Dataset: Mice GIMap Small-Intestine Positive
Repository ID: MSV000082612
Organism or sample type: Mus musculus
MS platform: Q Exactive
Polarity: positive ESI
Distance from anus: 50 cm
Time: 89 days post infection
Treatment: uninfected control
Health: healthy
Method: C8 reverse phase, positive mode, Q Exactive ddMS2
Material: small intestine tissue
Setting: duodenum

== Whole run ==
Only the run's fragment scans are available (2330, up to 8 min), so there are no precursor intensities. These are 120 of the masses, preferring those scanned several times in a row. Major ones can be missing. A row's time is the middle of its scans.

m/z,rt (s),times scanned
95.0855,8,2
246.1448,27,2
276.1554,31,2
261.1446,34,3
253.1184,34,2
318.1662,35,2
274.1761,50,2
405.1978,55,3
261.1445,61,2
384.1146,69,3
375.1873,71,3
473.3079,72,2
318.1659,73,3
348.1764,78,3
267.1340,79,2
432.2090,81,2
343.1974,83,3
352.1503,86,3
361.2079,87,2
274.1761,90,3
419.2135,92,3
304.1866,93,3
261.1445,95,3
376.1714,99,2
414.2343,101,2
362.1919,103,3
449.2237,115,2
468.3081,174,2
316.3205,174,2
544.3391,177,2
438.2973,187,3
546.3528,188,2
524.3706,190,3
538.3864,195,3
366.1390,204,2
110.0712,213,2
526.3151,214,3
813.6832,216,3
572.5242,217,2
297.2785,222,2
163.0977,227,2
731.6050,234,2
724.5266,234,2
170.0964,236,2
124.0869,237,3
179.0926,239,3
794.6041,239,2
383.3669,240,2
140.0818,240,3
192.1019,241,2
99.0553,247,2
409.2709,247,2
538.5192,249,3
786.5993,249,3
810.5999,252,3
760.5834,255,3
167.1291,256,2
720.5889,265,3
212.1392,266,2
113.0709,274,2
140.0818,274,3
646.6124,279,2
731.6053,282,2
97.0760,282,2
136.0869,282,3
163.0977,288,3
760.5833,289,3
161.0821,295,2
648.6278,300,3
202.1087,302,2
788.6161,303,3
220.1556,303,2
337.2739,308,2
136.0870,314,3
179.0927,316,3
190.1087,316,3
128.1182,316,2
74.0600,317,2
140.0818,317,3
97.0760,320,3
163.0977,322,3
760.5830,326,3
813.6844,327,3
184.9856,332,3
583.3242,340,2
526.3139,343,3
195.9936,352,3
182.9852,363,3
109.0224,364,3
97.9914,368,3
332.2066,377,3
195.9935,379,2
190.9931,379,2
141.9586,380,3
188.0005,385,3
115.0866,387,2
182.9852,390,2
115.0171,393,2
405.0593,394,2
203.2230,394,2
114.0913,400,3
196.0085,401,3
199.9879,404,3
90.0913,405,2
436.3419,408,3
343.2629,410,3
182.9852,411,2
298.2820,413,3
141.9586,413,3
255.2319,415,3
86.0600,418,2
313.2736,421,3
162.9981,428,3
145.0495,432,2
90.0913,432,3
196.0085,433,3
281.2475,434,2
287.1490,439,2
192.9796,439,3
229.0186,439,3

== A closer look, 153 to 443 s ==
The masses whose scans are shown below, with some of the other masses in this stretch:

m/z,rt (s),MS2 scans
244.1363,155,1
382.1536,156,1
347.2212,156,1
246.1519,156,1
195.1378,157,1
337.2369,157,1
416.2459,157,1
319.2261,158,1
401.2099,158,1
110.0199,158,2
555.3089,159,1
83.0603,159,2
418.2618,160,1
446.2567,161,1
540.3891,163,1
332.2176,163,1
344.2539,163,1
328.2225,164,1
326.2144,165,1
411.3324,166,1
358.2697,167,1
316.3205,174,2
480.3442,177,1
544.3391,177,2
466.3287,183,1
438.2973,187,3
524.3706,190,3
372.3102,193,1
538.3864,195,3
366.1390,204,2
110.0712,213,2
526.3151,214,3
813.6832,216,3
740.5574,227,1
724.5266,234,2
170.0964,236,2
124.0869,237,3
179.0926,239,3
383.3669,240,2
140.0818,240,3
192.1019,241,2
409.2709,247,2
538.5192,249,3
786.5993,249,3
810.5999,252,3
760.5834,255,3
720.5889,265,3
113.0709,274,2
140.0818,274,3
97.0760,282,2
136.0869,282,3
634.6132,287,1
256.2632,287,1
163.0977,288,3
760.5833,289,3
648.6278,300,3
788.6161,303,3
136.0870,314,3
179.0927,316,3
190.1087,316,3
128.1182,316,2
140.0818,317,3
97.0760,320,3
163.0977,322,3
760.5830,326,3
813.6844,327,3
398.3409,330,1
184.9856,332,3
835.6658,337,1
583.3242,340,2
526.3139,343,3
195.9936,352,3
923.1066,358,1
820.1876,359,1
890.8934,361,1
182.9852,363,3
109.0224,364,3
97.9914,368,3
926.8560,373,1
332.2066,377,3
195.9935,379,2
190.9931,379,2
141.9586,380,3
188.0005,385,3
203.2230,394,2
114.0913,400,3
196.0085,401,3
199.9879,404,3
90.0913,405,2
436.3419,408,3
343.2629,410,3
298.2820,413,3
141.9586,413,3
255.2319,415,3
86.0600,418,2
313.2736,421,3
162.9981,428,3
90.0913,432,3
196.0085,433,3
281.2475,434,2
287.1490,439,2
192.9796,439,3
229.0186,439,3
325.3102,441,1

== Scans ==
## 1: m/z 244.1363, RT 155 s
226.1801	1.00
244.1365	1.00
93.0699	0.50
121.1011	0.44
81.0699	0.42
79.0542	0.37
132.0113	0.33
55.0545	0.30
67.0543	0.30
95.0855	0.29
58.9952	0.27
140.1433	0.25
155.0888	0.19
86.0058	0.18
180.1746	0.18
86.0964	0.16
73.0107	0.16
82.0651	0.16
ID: Ion C12H22NO2S+, likely [M+H]+ of C12H21NO2S; structure open.
Possible structures for C12H21NO2S [M+H]+ (probability): CCCCCC=CCC1NC(C(=O)O)CS1 (in silico) 0.18; none of these 0.82
Assigned peaks: 55.0545 = C4H7+ (C8H15NO2S lost); 58.9952 = C2H3S+ (C10H19NO2 lost); 67.0543 = C5H7+ (C7H15NO2S lost); 73.0107 = C3H5S+ (C9H17NO2 lost); 79.0542 = C6H7+ (C6H15NO2S lost); 81.0699 = C6H9+ (C6H13NO2S lost); 82.0651 = C5H8N+ (C7H14O2S lost); 86.0058 = C3H4NS+ (C9H18O2 lost); 86.0964 = C5H12N+ (C7H10O2S lost); 93.0699 = C7H9+ (C5H13NO2S lost); 95.0855 = C7H11+ (C5H11NO2S lost); 121.1011 = C9H13+ (C3H9NO2S lost); 132.0113 = C4H6NO2S+ (C8H16 lost); 140.1433 = C9H18N+ (C3H4O2S lost); 155.0888 = C9H15S+ (C3H7NO2 lost); 180.1746 = C12H22N+ (O2S lost); 244.1365 = C12H22NO2S+ (precursor)

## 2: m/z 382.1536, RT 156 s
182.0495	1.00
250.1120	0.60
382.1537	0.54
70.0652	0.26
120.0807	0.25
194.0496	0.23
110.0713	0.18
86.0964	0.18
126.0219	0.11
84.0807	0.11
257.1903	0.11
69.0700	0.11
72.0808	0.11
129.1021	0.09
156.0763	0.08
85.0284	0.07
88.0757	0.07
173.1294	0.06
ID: Ion C16H24N5O4S+, likely [M+H]+ of C16H23N5O4S; structure open. Likely class: Purine nucleosides.
Possible structures for C16H23N5O4S [M+H]+ (probability): CSc1nc(NCC=C(C)C)c2ncn(C3OC(CO)C(O)C3O)c2n1 0.44; C=C(C)CCNc1nc(SC)nc2c1ncn2C1OC(CO)C(O)C1O 0.08; CSc1nc2c(NCC=C(C)C)ncnc2n1C1OC(CO)C(O)C1O 0.04; CSc1nc(NC=CC(C)C)c2ncn(C3OC(CO)C(O)C3O)c2n1 0.03; none of these 0.41
Assigned peaks: 69.0700 = C5H9+; 70.0652 = C4H8N+; 72.0808 = C4H10N+; 84.0807 = C5H10N+; 85.0284 = C4H5O2+; 86.0964 = C5H12N+; 88.0757 = C4H10NO+; 110.0713 = C5H8N3+; 120.0807 = C8H10N+; 126.0219 = C2H8NO3S+; 129.1021 = C6H13N2O+; 156.0763 = C6H10N3O2+; 173.1294 = C8H17N2O2+; 182.0495 = C6H8N5S+; 194.0496 = C7H8N5S+ (C9H16O4 lost); 250.1120 = C11H16N5S+ (C5H8O4 lost); 382.1537 = C16H24N5O4S+ (precursor)

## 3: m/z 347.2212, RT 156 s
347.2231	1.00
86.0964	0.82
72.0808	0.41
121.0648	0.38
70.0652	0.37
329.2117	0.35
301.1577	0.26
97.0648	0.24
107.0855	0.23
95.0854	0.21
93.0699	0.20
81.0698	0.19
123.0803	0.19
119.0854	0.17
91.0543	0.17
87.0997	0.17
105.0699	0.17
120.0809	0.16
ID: Losses from the precursor: H2O to 329.2117. By mass alone: 123.0803 C8H11O+, 121.0648 C8H9O+, 120.0809 C8H10N+, 119.0854 C9H11+, 107.0855 C8H11+, 105.0699 C8H9+, 97.0648 C6H9O+, 95.0854 C7H11+, 93.0699 C7H9+, 91.0543 C7H7+, 86.0964 C5H12N+, 81.0698 C6H9+, 72.0808 C4H10N+, 70.0652 C4H8N+.

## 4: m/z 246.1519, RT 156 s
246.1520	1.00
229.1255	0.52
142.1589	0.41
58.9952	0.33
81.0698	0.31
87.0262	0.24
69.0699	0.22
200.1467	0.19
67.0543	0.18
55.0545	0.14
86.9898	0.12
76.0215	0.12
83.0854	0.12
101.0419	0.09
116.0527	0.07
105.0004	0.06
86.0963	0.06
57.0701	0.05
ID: [M+H]+ of C12H23NO2S, probably 2-octyl-1,3-thiazolidine-4-carboxylic acid, CCCCCCCCC1NC(C(=O)O)CS1. Likely class: Carboxylic acids and derivatives.
Possible structures for C12H23NO2S [M+H]+ (probability): 2-octyl-1,3-thiazolidine-4-carboxylic acid, CCCCCCCCC1NC(C(=O)O)CS1 0.70; none of these 0.30
Assigned peaks: 55.0545 = C4H7+ (C8H17NO2S lost); 57.0701 = C4H9+ from *CCCC; 58.9952 = C2H3S+ (C10H21NO2 lost); 67.0543 = C5H7+ (C7H17NO2S lost); 69.0699 = C5H9+ (C7H15NO2S lost); 76.0215 = C2H6NS+ (C10H18O2 lost); 81.0698 = C6H9+ (C6H15NO2S lost); 83.0854 = C6H11+ (C6H13NO2S lost); 86.0963 = C5H12N+ (C7H12O2S lost); 86.9898 = C3H3OS+ (C9H21NO lost); 87.0262 = C4H7S+ (C8H17NO2 lost); 101.0419 = C5H9S+ (C7H15NO2 lost); 105.0004 = C3H5O2S+ (C9H19N lost); 116.0527 = C5H10NS+ (C7H14O2 lost); 142.1589 = C9H20N+ (C3H4O2S lost); 200.1467 = C11H22NS+ (CH2O2 lost); 229.1255 = C12H21O2S+ (NH3 lost); 246.1520 = C12H24NO2S+ (precursor)

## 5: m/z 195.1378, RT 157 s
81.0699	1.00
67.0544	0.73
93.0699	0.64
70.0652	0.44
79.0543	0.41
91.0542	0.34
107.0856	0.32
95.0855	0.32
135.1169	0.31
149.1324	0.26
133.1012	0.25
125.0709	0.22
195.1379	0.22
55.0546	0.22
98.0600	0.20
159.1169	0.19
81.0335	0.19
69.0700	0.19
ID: Losses from the precursor: 2 H2O to 159.1169, CH2O2 to 149.1324, C2H4O2 to 135.1169. By mass alone: 149.1324 C11H17+, 135.1169 C10H15+, 133.1012 C10H13+, 125.0709 C6H9N2O+, 107.0856 C8H11+, 95.0855 C7H11+, 93.0699 C7H9+, 91.0542 C7H7+, 81.0699 C6H9+, 81.0335 C5H5O+, 79.0543 C6H7+, 69.0700 C5H9+, 67.0544 C5H7+, 55.0546 C4H7+.

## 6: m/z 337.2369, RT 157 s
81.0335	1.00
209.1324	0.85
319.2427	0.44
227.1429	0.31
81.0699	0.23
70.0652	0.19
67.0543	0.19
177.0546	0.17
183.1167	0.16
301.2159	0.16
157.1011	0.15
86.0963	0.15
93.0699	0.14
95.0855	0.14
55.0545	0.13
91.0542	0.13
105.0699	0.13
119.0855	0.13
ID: Losses from the precursor: 2 H2O to 301.2159. By mass alone: 119.0855 C9H11+, 105.0699 C8H9+, 95.0855 C7H11+, 93.0699 C7H9+, 91.0542 C7H7+, 86.0963 C5H12N+, 81.0699 C6H9+, 81.0335 C5H5O+, 70.0652 C4H8N+, 67.0543 C5H7+, 55.0545 C4H7+.

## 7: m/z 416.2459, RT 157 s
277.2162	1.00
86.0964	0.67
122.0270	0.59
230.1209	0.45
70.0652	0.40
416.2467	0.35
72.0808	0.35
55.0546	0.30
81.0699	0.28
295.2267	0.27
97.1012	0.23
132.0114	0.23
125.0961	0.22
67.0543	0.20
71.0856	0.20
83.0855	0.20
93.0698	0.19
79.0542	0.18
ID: Ion C21H38NO5S+, likely [M+H]+ of C21H37NO5S; structure open.
Assigned peaks: 55.0546 = C4H7+; 67.0543 = C5H7+; 70.0652 = C4H8N+; 71.0856 = C5H11+; 72.0808 = C4H10N+; 79.0542 = C6H7+; 81.0699 = C6H9+; 83.0855 = C6H11+; 86.0964 = C5H12N+; 93.0698 = C7H9+; 97.1012 = C7H13+; 122.0270 = C3H8NO2S+; 125.0961 = C8H13O+; 132.0114 = C4H6NO2S+; 230.1209 = C11H20NO2S+ (C10H18O3 lost); 277.2162 = C18H29O2+ (C3H9NO3S lost); 295.2267 = C18H31O3+ (C3H7NO2S lost); 416.2467 = C21H38NO5S+ (precursor)

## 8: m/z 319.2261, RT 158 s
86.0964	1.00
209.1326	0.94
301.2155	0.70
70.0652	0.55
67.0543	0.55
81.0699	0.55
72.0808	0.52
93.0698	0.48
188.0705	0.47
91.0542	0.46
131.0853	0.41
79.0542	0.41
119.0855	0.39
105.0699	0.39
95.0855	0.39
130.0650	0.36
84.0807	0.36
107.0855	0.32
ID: Losses from the precursor: H2O to 301.2155. By mass alone: 131.0853 C10H11+, 119.0855 C9H11+, 107.0855 C8H11+, 105.0699 C8H9+, 95.0855 C7H11+, 93.0698 C7H9+, 91.0542 C7H7+, 86.0964 C5H12N+, 84.0807 C5H10N+, 81.0699 C6H9+, 79.0542 C6H7+, 72.0808 C4H10N+, 70.0652 C4H8N+, 67.0543 C5H7+.

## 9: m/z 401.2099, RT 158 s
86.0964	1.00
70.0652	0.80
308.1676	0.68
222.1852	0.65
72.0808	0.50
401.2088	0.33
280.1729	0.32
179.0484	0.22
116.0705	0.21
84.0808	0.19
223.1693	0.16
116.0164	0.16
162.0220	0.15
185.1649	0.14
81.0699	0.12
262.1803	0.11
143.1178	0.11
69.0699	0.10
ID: Tentative formulas, best first: C19H33N2O5S+ 0.80. If right, neutral C19H32N2O5S, [M+H]+. Assuming C19H33N2O5S+: assigned product ions: 308.1676 C17H26NO2S+, 280.1729 C16H26NOS+, 262.1803 C16H24NO2+, 223.1693 C14H23O2+, 222.1852 C14H24NO+, 185.1649 C10H21N2O+, 162.0220 C5H8NO3S+, 143.1178 C7H15N2O+, 116.0705 C5H10NO2+, 116.0164 C4H6NOS+, 86.0964 C5H12N+, 84.0808 C5H10N+, 81.0699 C6H9+, 72.0808 C4H10N+, 70.0652 C4H8N+, 69.0699 C5H9+.

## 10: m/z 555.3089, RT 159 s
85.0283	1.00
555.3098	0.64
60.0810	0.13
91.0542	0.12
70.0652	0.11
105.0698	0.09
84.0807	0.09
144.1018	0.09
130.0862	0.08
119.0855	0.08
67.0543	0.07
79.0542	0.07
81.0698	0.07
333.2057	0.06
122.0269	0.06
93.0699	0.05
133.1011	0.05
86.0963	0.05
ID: Tentative formulas, best first: C28H47N2O7S+ 0.52. Assuming C28H47N2O7S+: assigned product ions: 333.2057 C20H29O4+, 144.1018 C7H14NO2+, 133.1011 C10H13+, 130.0862 C6H12NO2+, 122.0269 C3H8NO2S+, 119.0855 C9H11+, 105.0698 C8H9+, 93.0699 C7H9+, 91.0542 C7H7+, 86.0963 C5H12N+, 85.0283 C4H5O2+, 84.0807 C5H10N+, 81.0698 C6H9+, 79.0542 C6H7+, 70.0652 C4H8N+, 67.0543 C5H7+, 60.0810 C3H10N+.

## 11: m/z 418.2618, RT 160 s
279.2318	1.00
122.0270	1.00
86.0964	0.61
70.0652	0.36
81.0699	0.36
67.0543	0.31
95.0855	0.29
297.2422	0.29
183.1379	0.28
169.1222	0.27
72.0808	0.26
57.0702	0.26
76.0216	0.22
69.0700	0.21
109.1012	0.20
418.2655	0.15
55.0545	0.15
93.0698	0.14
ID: Ion C21H40NO5S+, likely [M+H]+ of C21H39NO5S; structure open.
Assigned peaks: 55.0545 = C4H7+; 57.0702 = C4H9+; 67.0543 = C5H7+; 69.0700 = C5H9+; 70.0652 = C4H8N+; 72.0808 = C4H10N+; 76.0216 = C2H6NS+; 81.0699 = C6H9+; 86.0964 = C5H12N+; 93.0698 = C7H9+; 95.0855 = C7H11+; 109.1012 = C8H13+; 122.0270 = C3H8NO2S+; 169.1222 = C10H17O2+; 183.1379 = C11H19O2+; 279.2318 = C18H31O2+ (C3H9NO3S lost); 297.2422 = C18H33O3+ (C3H7NO2S lost); 418.2655 = C21H40NO5S+ (precursor)

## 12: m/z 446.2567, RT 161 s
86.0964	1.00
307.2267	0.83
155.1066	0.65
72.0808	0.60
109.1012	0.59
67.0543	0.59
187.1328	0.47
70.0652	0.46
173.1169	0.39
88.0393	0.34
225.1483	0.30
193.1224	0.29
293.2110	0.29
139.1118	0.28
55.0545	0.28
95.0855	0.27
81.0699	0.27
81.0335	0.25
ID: Best ion formula, uncertain: C22H40NO6S+.
Assigned peaks: 55.0545 = C4H7+; 67.0543 = C5H7+; 70.0652 = C4H8N+; 72.0808 = C4H10N+; 81.0335 = C5H5O+; 81.0699 = C6H9+; 86.0964 = C5H12N+; 88.0393 = C3H6NO2+; 95.0855 = C7H11+; 109.1012 = C8H13+; 139.1118 = C9H15O+; 155.1066 = C9H15O2+; 173.1169 = C9H17O3+; 187.1328 = C10H19O3+; 193.1224 = C12H17O2+; 225.1483 = C13H21O3+; 293.2110 = C18H29O3+ (C4H11NO3S lost); 307.2267 = C19H31O3+ (C3H9NO3S lost)

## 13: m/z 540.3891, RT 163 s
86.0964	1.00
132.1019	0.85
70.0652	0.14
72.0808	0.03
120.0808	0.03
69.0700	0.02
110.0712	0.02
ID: Best ion formula, uncertain: C30H54NO7+. This ion alone may not settle the call.
Assigned peaks: 70.0652 = C4H8N+; 86.0964 = C5H12N+; 132.1019 = C6H14NO2+

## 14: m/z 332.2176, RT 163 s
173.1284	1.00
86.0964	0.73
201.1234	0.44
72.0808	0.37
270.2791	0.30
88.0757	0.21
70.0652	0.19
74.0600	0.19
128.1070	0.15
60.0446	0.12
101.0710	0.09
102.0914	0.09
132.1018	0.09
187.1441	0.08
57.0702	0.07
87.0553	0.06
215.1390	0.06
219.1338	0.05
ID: Ion C15H30N3O5+, likely [M+H]+ of C15H29N3O5; structure open.
Possible structures for C15H29N3O5 [M+H]+ (probability): Thr-Val-Leu, CC(C)CC(NC(=O)C(NC(=O)C(N)C(C)O)C(C)C)C(=O)O 0.20; Thr-Val-Ile, CCC(C)C(NC(=O)C(NC(=O)C(N)C(C)O)C(C)C)C(=O)O 0.14; none of these 0.66
Assigned peaks: 57.0702 = C4H9+; 60.0446 = C2H6NO+; 70.0652 = C4H8N+; 72.0808 = C4H10N+; 74.0600 = C3H8NO+; 86.0964 = C5H12N+; 87.0553 = C3H7N2O+; 88.0757 = C4H10NO+; 101.0710 = C4H9N2O+; 102.0914 = C5H12NO+; 128.1070 = C7H14NO+; 132.1018 = C6H14NO2+; 173.1284 = C8H17N2O2+ (C7H13NO3 lost); 187.1441 = C9H19N2O2+ (C6H11NO3 lost); 201.1234 = C9H17N2O3+ (C6H13NO2 lost); 215.1390 = C10H19N2O3+ (C5H11NO2 lost); 219.1338 = C9H19N2O4+ (C6H11NO lost)

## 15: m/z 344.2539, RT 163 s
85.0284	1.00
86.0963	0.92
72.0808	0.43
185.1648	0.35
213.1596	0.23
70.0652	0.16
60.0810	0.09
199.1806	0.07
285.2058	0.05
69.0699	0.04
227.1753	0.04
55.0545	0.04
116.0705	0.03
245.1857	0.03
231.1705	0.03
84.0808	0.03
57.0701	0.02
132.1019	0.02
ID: Ion C17H34N3O4+, likely [M+H]+ of C17H33N3O4; structure open. Likely class: Polypeptides.
Possible structures for C17H33N3O4 [M+H]+ (probability): Val-Ile-Ile, CCC(C)C(NC(=O)C(NC(=O)C(N)C(C)C)C(C)CC)C(=O)O 0.06; Val-Ile-Leu, CCC(C)C(NC(=O)C(N)C(C)C)C(=O)NC(CC(C)C)C(=O)O 0.04; Val-Leu-Ile, CCC(C)C(NC(=O)C(CC(C)C)NC(=O)C(N)C(C)C)C(=O)O 0.03; none of these 0.87
Assigned peaks: 60.0810 = C3H10N+; 69.0699 = C5H9+; 70.0652 = C4H8N+; 72.0808 = C4H10N+; 85.0284 = C4H5O2+; 86.0963 = C5H12N+; 185.1648 = C10H21N2O+ (C7H13NO3 lost); 199.1806 = C11H23N2O+ (C6H11NO3 lost); 213.1596 = C11H21N2O2+ (C6H13NO2 lost); 227.1753 = C12H23N2O2+ (C5H11NO2 lost); 285.2058 = C16H29O4+ (CH5N3 lost)

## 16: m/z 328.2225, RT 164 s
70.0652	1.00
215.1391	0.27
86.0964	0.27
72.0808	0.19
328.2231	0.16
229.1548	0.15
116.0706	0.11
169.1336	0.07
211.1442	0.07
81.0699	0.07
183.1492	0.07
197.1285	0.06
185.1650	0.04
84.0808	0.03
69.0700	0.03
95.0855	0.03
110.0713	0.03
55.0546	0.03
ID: Ion C16H30N3O4+, likely [M+H]+ of C16H29N3O4; structure open.
Possible structures for C16H29N3O4 [M+H]+ (probability): Ile-Pro-Val, CCC(C)C(N)C(=O)N1CCCC1C(=O)NC(C(=O)O)C(C)C 0.28; Leu-Pro-Val, CC(C)CC(N)C(=O)N1CCCC1C(=O)NC(C(=O)O)C(C)C 0.10; CCC(C)C(NC(=O)C1CCCN1C(=O)C(N)C(C)C)C(=O)O 0.03; none of these 0.59
Assigned peaks: 70.0652 = C4H8N+; 72.0808 = C4H10N+; 81.0699 = C6H9+; 86.0964 = C5H12N+; 116.0706 = C5H10NO2+; 169.1336 = C9H17N2O+ (C7H13NO3 lost); 183.1492 = C10H19N2O+ (C6H11NO3 lost); 185.1650 = C10H21N2O+ (C6H9NO3 lost); 197.1285 = C10H17N2O2+ (C6H13NO2 lost); 211.1442 = C11H19N2O2+ (C5H11NO2 lost); 215.1391 = C10H19N2O3+ (C6H11NO lost); 229.1548 = C11H21N2O3+ (C5H9NO lost); 328.2231 = C16H30N3O4+ (precursor)

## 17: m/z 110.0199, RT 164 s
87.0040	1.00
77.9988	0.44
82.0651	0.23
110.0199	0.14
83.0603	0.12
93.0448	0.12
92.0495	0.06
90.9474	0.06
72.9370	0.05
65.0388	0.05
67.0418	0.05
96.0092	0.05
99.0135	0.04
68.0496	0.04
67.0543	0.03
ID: No annotation.

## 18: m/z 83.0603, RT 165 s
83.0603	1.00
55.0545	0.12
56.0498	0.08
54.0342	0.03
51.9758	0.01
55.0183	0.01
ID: The ion is C4H7N2+. May be an in-source fragment.

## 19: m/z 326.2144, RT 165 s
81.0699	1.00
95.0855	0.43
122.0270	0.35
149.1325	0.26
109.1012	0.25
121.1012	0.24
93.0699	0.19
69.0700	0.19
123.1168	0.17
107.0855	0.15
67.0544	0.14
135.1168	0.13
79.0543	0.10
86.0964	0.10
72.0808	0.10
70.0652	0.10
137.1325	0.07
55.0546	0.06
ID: [M+H]+ of C18H31NO2S; best candidate, uncertain: S-farnesylcysteine, CC(C)=CCCC(C)=CCCC(C)=CCSCC(N)C(=O)O. Likely class: Prenol lipids.
Possible structures for C18H31NO2S [M+H]+ (probability): S-farnesylcysteine, CC(C)=CCCC(C)=CCCC(C)=CCSCC(N)C(=O)O 0.70; CC(C)=CCCC(C)=CCCC(C)=CCNC(CS)C(=O)O 0.08; none of these 0.22
Assigned peaks: 55.0546 = C4H7+; 67.0544 = C5H7+; 69.0700 = C5H9+; 70.0652 = C4H8N+; 72.0808 = C4H10N+; 79.0543 = C6H7+; 81.0699 = C6H9+; 86.0964 = C5H12N+; 93.0699 = C7H9+; 95.0855 = C7H11+; 107.0855 = C8H11+; 109.1012 = C8H13+; 121.1012 = C9H13+; 122.0270 = C3H8NO2S+; 123.1168 = C9H15+; 135.1168 = C10H15+ (C8H17NO2S lost); 137.1325 = C10H17+ (C8H15NO2S lost); 149.1325 = C11H17+ (C7H15NO2S lost)

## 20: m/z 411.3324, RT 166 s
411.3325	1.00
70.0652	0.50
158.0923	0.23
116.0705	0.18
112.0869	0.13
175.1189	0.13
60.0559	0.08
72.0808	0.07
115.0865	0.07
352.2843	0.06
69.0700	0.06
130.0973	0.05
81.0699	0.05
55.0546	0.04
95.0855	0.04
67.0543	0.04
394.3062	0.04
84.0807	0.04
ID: Tentatively the lipid FA 16:1 amide of arginine (C22H42N4O3, [M+H]+).
Assigned peaks: 55.0546 = C4H7+; 67.0543 = C5H7+; 69.0700 = C5H9+; 70.0652 = C4H8N+; 72.0808 = C4H10N+; 81.0699 = C6H9+; 84.0807 = C5H10N+; 95.0855 = C7H11+; 112.0869 = C5H10N3+; 115.0865 = C5H11N2O+; 116.0705 = C5H10NO2+; 130.0973 = C5H12N3O+; 158.0923 = C6H12N3O2+; 175.1189 = C6H15N4O2+; 352.2843 = C21H38NO3+ (CH5N3 lost); 394.3062 = C22H40N3O3+ (NH3 lost); 411.3325 = C22H43N4O3+ (precursor)

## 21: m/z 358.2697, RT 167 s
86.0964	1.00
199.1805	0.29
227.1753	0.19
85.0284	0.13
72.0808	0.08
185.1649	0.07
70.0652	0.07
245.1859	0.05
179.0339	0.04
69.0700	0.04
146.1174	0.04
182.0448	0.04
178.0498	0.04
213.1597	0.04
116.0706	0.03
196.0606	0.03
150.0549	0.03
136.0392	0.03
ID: Ion C18H36N3O4+, likely [M+H]+ of C18H35N3O4; structure open.
Possible structures for C18H35N3O4 [M+H]+ (probability): Leu-leu-leu, CC(C)CC(N)C(=O)NC(CC(C)C)C(=O)NC(CC(C)C)C(=O)O 0.15; Ile-Ile-Ile, CCC(C)C(N)C(=O)NC(C(=O)NC(C(=O)O)C(C)CC)C(C)CC 0.04; none of these 0.81
Assigned peaks: 69.0700 = C5H9+; 70.0652 = C4H8N+; 72.0808 = C4H10N+; 85.0284 = C4H5O2+; 86.0964 = C5H12N+; 179.0339 = C9H7O4+; 185.1649 = C10H21N2O+ (C8H15NO3 lost); 199.1805 = C11H23N2O+ (C7H13NO3 lost); 227.1753 = C12H23N2O2+ (C6H13NO2 lost); 245.1859 = C12H25N2O3+ (C6H11NO lost)

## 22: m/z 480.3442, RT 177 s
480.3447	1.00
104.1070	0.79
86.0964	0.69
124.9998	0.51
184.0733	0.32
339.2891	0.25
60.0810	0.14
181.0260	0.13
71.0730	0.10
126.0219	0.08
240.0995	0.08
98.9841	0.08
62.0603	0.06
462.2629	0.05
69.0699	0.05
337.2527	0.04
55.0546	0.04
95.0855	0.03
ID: Ion C24H51NO6P+, likely [M+H]+ of C24H50NO6P; structure open.
Assigned peaks: 55.0546 = C4H7+; 60.0810 = C3H10N+; 62.0603 = C2H8NO+; 69.0699 = C5H9+; 86.0964 = C5H12N+; 95.0855 = C7H11+; 98.9841 = H4O4P+; 104.1070 = C5H14NO+; 124.9998 = C2H6O4P+; 181.0260 = C5H10O5P+; 184.0733 = C5H15NO4P+; 240.0995 = C8H19NO5P+; 339.2891 = C21H39O3+; 480.3447 = C24H51NO6P+ (precursor)

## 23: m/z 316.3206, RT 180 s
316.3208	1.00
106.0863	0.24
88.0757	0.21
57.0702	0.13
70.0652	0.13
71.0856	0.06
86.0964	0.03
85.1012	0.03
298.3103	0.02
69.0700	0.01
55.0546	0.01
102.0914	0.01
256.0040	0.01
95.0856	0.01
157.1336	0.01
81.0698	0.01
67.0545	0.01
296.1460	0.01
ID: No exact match. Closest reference: 2,2'-(Tetradecylimino)diethanol, CCCCCCCCCCCCCCN(CCO)CCO ([M+H]+ 302.3054), shifted by +14.0157 (+CH2). That gives C19H41NO2 ([M+H]+). Reads as one more CH2 (methylated form or homolog). The formula is firmer than the structure.
Assigned peaks: 55.0546 = C4H7+; 57.0702 = C4H9+; 69.0700 = C5H9+; 70.0652 = C4H8N+; 71.0856 = C5H11+; 85.1012 = C6H13+; 86.0964 = C5H12N+; 88.0757 = C4H10NO+; 102.0914 = C5H12NO+; 106.0863 = C4H12NO2+; 298.3103 = C19H40NO+ (H2O lost); 316.3208 = C19H42NO2+ (precursor)

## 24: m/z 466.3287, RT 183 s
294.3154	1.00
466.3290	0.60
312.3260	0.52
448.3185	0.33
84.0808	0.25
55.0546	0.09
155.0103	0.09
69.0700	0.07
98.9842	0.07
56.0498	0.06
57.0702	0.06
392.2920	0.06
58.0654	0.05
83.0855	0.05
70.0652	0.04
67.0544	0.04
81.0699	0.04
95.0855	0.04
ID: The ion is C23H49NO6P+. Likely class: Glycerophospholipids.
Assigned peaks: 55.0546 = C4H7+; 56.0498 = C3H6N+; 57.0702 = C4H9+; 58.0654 = C3H8N+; 69.0700 = C5H9+; 70.0652 = C4H8N+; 83.0855 = C6H11+; 84.0808 = C5H10N+; 98.9842 = H4O4P+; 155.0103 = C3H8O5P+; 294.3154 = C20H40N+ (C3H9O6P lost); 312.3260 = C20H42NO+ (C3H7O5P lost); 392.2920 = C20H43NO4P+ (C3H6O2 lost); 448.3185 = C23H47NO5P+ (H2O lost); 466.3290 = C23H49NO6P+ (precursor)

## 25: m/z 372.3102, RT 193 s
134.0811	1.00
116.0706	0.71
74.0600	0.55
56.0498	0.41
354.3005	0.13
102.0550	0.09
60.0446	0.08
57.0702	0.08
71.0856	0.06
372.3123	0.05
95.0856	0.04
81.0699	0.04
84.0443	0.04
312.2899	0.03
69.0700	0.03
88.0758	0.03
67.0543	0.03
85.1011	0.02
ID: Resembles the [M+H]+ spectrum of Thr-C16:0 (CCCCCCCCCCCCCCCC(=O)NC(C(=O)O)C(C)O, m/z 358.2952); the precursor differs by +CH2. Ion C21H42NO4+, neutral C21H41NO4. Probably one more CH2 (methylated form or homolog); the site is not known. The formula is firmer than the structure.
Assigned peaks: 56.0498 = C3H6N+; 57.0702 = C4H9+; 67.0543 = C5H7+; 69.0700 = C5H9+; 71.0856 = C5H11+; 74.0600 = C3H8NO+; 81.0699 = C6H9+; 84.0443 = C4H6NO+; 85.1011 = C6H13+; 88.0758 = C4H10NO+; 95.0856 = C7H11+; 102.0550 = C4H8NO2+; 116.0706 = C5H10NO2+; 134.0811 = C5H12NO3+; 354.3005 = C21H40NO3+ (H2O lost); 372.3123 = C21H42NO4+ (precursor)

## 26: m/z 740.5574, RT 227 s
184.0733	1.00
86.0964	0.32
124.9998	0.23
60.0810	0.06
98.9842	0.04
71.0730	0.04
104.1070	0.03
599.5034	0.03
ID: ether phosphatidylcholine; PC O-34:4; C42H78NO7P; [M+H]+.
Assigned peaks: 60.0810 = C3H10N+; 86.0964 = C5H12N+; 124.9998 = C2H6O4P+; 184.0733 = C5H15NO4P+

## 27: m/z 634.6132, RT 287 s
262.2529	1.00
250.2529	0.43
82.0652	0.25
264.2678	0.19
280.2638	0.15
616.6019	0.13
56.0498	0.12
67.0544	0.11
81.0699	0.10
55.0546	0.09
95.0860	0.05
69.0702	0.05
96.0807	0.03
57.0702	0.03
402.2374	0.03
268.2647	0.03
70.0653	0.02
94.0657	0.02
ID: Ion C41H80NO3+, likely [M+H]+ of C41H79NO3; structure open. Likely class: Fatty Acyls.
Assigned peaks: 55.0546 = C4H7+; 56.0498 = C3H6N+; 67.0544 = C5H7+; 69.0702 = C5H9+; 81.0699 = C6H9+; 82.0652 = C5H8N+; 95.0860 = C7H11+; 250.2529 = C17H32N+; 262.2529 = C18H32N+; 264.2678 = C18H34N+; 280.2638 = C18H34NO+; 616.6019 = C41H78NO2+ (H2O lost)

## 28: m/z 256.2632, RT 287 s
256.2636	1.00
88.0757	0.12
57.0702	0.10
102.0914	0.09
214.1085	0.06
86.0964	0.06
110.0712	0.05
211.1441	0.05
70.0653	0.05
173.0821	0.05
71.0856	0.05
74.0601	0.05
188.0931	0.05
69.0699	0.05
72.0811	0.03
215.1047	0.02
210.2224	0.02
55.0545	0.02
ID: The ion is C16H34NO+.
Possible structures for C16H33NO [M+H]+ (probability): Palmitamide, CCCCCCCCCCCCCCCC(N)=O 0.11; none of these 0.89
Assigned peaks: 55.0545 = C4H7+; 57.0702 = C4H9+ (C12H25NO lost); 69.0699 = C5H9+ (C11H25NO lost); 70.0653 = C4H8N+ (C12H26O lost); 71.0856 = C5H11+ (C11H23NO lost); 72.0811 = C4H10N+ (C12H24O lost); 74.0601 = C3H8NO+ (C13H26 lost); 86.0964 = C5H12N+ (C11H22O lost); 88.0757 = C4H10NO+ (C12H24 lost); 102.0914 = C5H12NO+ (C11H22 lost); 210.2224 = C14H28N+ (C2H6O lost); 256.2636 = C16H34NO+ (precursor)

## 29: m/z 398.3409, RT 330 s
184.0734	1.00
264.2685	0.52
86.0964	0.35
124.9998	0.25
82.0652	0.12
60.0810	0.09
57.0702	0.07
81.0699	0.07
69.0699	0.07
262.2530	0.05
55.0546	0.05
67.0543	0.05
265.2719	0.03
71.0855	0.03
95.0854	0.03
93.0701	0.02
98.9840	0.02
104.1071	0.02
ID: By mass alone: 86.0964 C5H12N+, 82.0652 C5H8N+, 81.0699 C6H9+, 69.0699 C5H9+, 67.0543 C5H7+, 60.0810 C3H10N+, 57.0702 C4H9+, 55.0546 C4H7+.

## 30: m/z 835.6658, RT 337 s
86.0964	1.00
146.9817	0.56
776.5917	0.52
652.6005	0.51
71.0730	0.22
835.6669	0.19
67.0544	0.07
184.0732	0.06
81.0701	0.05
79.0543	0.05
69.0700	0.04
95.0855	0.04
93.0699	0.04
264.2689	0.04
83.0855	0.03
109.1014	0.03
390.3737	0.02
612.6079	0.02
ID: [M+Na]+ of SM 42:2;O2, C47H93N2O6P.
Assigned peaks: 67.0544 = C5H7+; 69.0700 = C5H9+; 79.0543 = C6H7+; 81.0701 = C6H9+; 86.0964 = C5H12N+; 95.0855 = C7H11+; 146.9817 = C2H5NaO4P+; 776.5917 = C44H84NNaO6P+ (C3H9N lost); 835.6669 = C47H93N2NaO6P+ (precursor)

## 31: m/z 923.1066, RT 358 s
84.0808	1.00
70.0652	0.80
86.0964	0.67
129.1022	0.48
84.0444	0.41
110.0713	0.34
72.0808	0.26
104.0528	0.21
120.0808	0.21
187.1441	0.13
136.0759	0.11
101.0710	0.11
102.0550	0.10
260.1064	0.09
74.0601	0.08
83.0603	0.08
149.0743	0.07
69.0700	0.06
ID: By mass alone: 136.0759 C8H10NO+, 129.1022 C6H13N2O+, 120.0808 C8H10N+, 110.0713 C5H8N3+, 102.0550 C4H8NO2+, 101.0710 C4H9N2O+, 86.0964 C5H12N+, 84.0808 C5H10N+, 84.0444 C4H6NO+, 83.0603 C4H7N2+, 74.0601 C3H8NO+, 72.0808 C4H10N+, 70.0652 C4H8N+, 69.0700 C5H9+.

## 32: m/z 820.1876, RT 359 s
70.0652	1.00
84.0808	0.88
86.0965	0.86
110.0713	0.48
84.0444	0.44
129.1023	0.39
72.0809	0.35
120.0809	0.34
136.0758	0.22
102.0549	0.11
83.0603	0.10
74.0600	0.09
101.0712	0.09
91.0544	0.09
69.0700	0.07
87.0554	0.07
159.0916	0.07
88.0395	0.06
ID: By mass alone: 159.0916 C10H11N2+, 136.0758 C8H10NO+, 129.1023 C6H13N2O+, 120.0809 C8H10N+, 110.0713 C5H8N3+, 102.0549 C4H8NO2+, 101.0712 C4H9N2O+, 91.0544 C7H7+, 88.0395 C3H6NO2+, 87.0554 C3H7N2O+, 86.0965 C5H12N+, 84.0808 C5H10N+, 84.0444 C4H6NO+, 83.0603 C4H7N2+, 74.0600 C3H8NO+, 72.0809 C4H10N+, 70.0652 C4H8N+, 69.0700 C5H9+.

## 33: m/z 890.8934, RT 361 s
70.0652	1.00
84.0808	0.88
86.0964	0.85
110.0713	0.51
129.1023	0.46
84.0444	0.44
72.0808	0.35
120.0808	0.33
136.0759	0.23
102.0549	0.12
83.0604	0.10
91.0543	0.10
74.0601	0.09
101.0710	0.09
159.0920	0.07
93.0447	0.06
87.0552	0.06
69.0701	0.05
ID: By mass alone: 159.0920 C10H11N2+, 136.0759 C8H10NO+, 129.1023 C6H13N2O+, 120.0808 C8H10N+, 110.0713 C5H8N3+, 102.0549 C4H8NO2+, 101.0710 C4H9N2O+, 93.0447 C5H5N2+, 91.0543 C7H7+, 87.0552 C3H7N2O+, 86.0964 C5H12N+, 84.0808 C5H10N+, 84.0444 C4H6NO+, 83.0604 C4H7N2+, 74.0601 C3H8NO+, 72.0808 C4H10N+, 70.0652 C4H8N+, 69.0701 C5H9+.

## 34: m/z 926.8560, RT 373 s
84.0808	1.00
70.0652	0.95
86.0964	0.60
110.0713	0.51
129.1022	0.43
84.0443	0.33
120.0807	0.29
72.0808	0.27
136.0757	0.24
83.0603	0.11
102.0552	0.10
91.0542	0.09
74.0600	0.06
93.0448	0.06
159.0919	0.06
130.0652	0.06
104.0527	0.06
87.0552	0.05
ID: By mass alone: 159.0919 C10H11N2+, 136.0757 C8H10NO+, 130.0652 C9H8N+, 129.1022 C6H13N2O+, 120.0807 C8H10N+, 110.0713 C5H8N3+, 102.0552 C4H8NO2+, 93.0448 C5H5N2+, 91.0542 C7H7+, 87.0552 C3H7N2O+, 86.0964 C5H12N+, 84.0808 C5H10N+, 84.0443 C4H6NO+, 83.0603 C4H7N2+, 74.0600 C3H8NO+, 72.0808 C4H10N+, 70.0652 C4H8N+.

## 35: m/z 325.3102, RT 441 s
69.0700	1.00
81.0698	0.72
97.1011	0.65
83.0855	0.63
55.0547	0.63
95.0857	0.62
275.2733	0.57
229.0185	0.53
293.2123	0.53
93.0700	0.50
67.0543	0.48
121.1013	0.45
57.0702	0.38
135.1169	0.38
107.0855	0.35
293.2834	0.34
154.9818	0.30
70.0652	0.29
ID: Losses from the precursor: CH4O to 293.2834. By mass alone: 121.1013 C9H13+, 107.0855 C8H11+, 97.1011 C7H13+, 95.0857 C7H11+, 93.0700 C7H9+, 83.0855 C6H11+, 81.0698 C6H9+, 70.0652 C4H8N+, 69.0700 C5H9+, 67.0543 C5H7+, 57.0702 C4H9+, 55.0547 C4H7+.

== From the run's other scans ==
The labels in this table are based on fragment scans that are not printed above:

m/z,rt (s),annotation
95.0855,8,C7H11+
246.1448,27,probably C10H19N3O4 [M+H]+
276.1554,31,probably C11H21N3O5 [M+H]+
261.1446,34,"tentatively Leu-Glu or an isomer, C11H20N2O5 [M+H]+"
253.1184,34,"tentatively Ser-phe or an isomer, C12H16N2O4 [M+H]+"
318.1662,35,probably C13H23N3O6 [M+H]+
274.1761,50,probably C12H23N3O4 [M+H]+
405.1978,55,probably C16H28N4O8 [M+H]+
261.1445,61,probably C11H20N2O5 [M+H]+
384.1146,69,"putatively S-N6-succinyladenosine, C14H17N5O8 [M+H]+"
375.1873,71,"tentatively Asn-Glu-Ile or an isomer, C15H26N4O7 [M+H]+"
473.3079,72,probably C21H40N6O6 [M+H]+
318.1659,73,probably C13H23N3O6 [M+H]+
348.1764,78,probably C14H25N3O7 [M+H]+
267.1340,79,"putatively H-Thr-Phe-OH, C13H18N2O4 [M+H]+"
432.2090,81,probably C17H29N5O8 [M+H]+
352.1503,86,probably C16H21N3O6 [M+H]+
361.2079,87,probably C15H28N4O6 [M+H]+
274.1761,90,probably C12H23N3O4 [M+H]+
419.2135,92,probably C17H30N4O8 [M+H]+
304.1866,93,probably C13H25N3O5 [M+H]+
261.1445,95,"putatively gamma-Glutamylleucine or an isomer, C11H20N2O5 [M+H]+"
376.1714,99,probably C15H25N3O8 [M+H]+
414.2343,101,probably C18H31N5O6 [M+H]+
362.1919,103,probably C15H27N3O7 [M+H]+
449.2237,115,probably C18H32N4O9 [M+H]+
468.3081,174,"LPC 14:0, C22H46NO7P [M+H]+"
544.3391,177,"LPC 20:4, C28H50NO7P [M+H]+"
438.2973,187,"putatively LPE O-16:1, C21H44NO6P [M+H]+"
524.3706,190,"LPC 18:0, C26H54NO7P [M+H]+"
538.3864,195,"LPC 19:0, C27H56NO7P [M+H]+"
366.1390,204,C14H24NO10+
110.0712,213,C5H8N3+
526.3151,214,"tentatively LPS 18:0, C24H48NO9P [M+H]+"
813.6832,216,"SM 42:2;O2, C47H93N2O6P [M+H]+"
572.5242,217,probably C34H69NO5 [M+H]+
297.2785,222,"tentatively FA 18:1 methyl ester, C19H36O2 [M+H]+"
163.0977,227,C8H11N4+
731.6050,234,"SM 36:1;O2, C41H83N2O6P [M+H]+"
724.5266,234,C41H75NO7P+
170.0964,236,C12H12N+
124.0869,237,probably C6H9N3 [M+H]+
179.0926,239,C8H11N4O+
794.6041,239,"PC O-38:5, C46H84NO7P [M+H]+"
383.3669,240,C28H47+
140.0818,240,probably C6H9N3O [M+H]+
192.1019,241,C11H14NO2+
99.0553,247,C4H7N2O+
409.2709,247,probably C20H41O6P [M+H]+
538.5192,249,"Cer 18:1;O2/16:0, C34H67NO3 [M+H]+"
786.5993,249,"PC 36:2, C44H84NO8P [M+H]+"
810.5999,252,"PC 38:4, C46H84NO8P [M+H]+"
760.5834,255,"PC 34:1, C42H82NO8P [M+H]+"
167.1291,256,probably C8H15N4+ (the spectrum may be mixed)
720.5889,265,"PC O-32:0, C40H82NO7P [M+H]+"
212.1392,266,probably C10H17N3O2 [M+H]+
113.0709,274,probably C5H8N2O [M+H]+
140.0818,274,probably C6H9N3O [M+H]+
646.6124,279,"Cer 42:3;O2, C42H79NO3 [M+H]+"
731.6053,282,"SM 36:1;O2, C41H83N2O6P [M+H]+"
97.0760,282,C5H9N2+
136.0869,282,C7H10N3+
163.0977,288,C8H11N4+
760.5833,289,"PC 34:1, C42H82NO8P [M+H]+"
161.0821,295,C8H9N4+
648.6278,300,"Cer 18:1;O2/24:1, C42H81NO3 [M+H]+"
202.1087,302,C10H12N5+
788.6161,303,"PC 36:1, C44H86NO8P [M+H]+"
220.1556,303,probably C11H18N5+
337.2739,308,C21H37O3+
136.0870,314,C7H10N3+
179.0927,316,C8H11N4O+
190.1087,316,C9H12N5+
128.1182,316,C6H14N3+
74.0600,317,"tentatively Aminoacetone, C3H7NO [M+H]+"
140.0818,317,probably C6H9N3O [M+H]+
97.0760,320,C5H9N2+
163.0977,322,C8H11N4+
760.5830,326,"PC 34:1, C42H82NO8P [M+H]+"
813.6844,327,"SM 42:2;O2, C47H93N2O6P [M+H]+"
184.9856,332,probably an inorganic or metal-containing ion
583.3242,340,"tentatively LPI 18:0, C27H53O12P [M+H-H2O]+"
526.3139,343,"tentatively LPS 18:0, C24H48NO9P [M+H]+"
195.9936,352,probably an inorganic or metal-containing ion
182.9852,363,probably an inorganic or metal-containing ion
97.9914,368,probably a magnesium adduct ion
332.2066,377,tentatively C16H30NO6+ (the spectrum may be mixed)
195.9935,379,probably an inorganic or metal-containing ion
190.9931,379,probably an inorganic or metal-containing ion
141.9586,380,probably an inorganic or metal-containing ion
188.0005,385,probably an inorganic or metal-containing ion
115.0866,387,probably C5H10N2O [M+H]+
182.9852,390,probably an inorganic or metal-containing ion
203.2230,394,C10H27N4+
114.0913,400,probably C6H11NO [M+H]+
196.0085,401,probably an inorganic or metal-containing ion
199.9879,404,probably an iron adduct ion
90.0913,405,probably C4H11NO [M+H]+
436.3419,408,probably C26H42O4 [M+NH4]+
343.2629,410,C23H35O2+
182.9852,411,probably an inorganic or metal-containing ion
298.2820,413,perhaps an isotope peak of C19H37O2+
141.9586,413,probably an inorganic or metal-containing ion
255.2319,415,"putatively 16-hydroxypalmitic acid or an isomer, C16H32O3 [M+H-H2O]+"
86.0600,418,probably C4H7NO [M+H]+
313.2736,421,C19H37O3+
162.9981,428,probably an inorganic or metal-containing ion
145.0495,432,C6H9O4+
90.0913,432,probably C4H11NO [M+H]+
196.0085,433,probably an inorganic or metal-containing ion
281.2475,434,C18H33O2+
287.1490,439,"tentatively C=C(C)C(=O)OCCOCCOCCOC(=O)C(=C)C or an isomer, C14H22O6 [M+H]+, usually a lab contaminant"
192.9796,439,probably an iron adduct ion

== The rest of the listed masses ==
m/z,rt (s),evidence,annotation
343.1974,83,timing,probably [M+H-H2O]+ of the molecule that gives 361.2079 (C15H28N4O6)
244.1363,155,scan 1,probably C12H21NO2S [M+H]+
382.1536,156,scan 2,probably C16H23N5O4S [M+H]+
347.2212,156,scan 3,unknown
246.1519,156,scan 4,"likely 2-octyl-1,3-thiazolidine-4-carboxylic acid, C12H23NO2S [M+H]+"
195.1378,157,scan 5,unknown
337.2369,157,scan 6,unknown
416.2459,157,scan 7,probably C21H37NO5S [M+H]+
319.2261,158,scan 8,unknown
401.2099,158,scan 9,unknown
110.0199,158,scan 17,unknown
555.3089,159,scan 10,unknown
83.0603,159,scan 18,probably C4H7N2+
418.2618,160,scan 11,probably C21H39NO5S [M+H]+
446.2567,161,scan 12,tentatively C22H40NO6S+
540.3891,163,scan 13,tentatively C30H54NO7+
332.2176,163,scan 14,probably C15H29N3O5 [M+H]+
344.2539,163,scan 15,probably C17H33N3O4 [M+H]+
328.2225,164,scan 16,probably C16H29N3O4 [M+H]+
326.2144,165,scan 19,"tentatively S-farnesylcysteine, C18H31NO2S [M+H]+"
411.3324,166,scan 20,"tentatively FA 16:1 amide of arginine, C22H42N4O3 [M+H]+"
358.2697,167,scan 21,probably C18H35N3O4 [M+H]+
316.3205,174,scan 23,probably C19H41NO2 [M+H]+
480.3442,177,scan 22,probably C24H50NO6P [M+H]+
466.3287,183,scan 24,C23H49NO6P+
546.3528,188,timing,probably [M+Na]+ of the molecule that gives 524.3706 (LPC 18:0)
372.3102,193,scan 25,probably C21H41NO4 [M+H]+
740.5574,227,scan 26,"PC O-34:4, C42H78NO7P [M+H]+"
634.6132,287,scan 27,probably C41H79NO3 [M+H]+
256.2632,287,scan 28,C16H34NO+
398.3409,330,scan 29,unknown
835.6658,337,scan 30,"SM 42:2;O2, C47H93N2O6P [M+Na]+"
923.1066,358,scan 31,unknown
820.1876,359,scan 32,unknown
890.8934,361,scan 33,unknown
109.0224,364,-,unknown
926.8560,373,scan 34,unknown
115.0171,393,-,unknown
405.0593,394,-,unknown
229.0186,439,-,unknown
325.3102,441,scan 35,unknown

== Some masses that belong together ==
- At 87 s, 2 masses probably come from one molecule, C15H28N4O6: 361.2079 [M+H]+ and 343.1974 [M+H-H2O]+.
- At 190 s, 2 masses probably come from one molecule, LPC 18:0 (C26H54NO7P): 524.3706 [M+H]+ and 546.3528 [M+Na]+.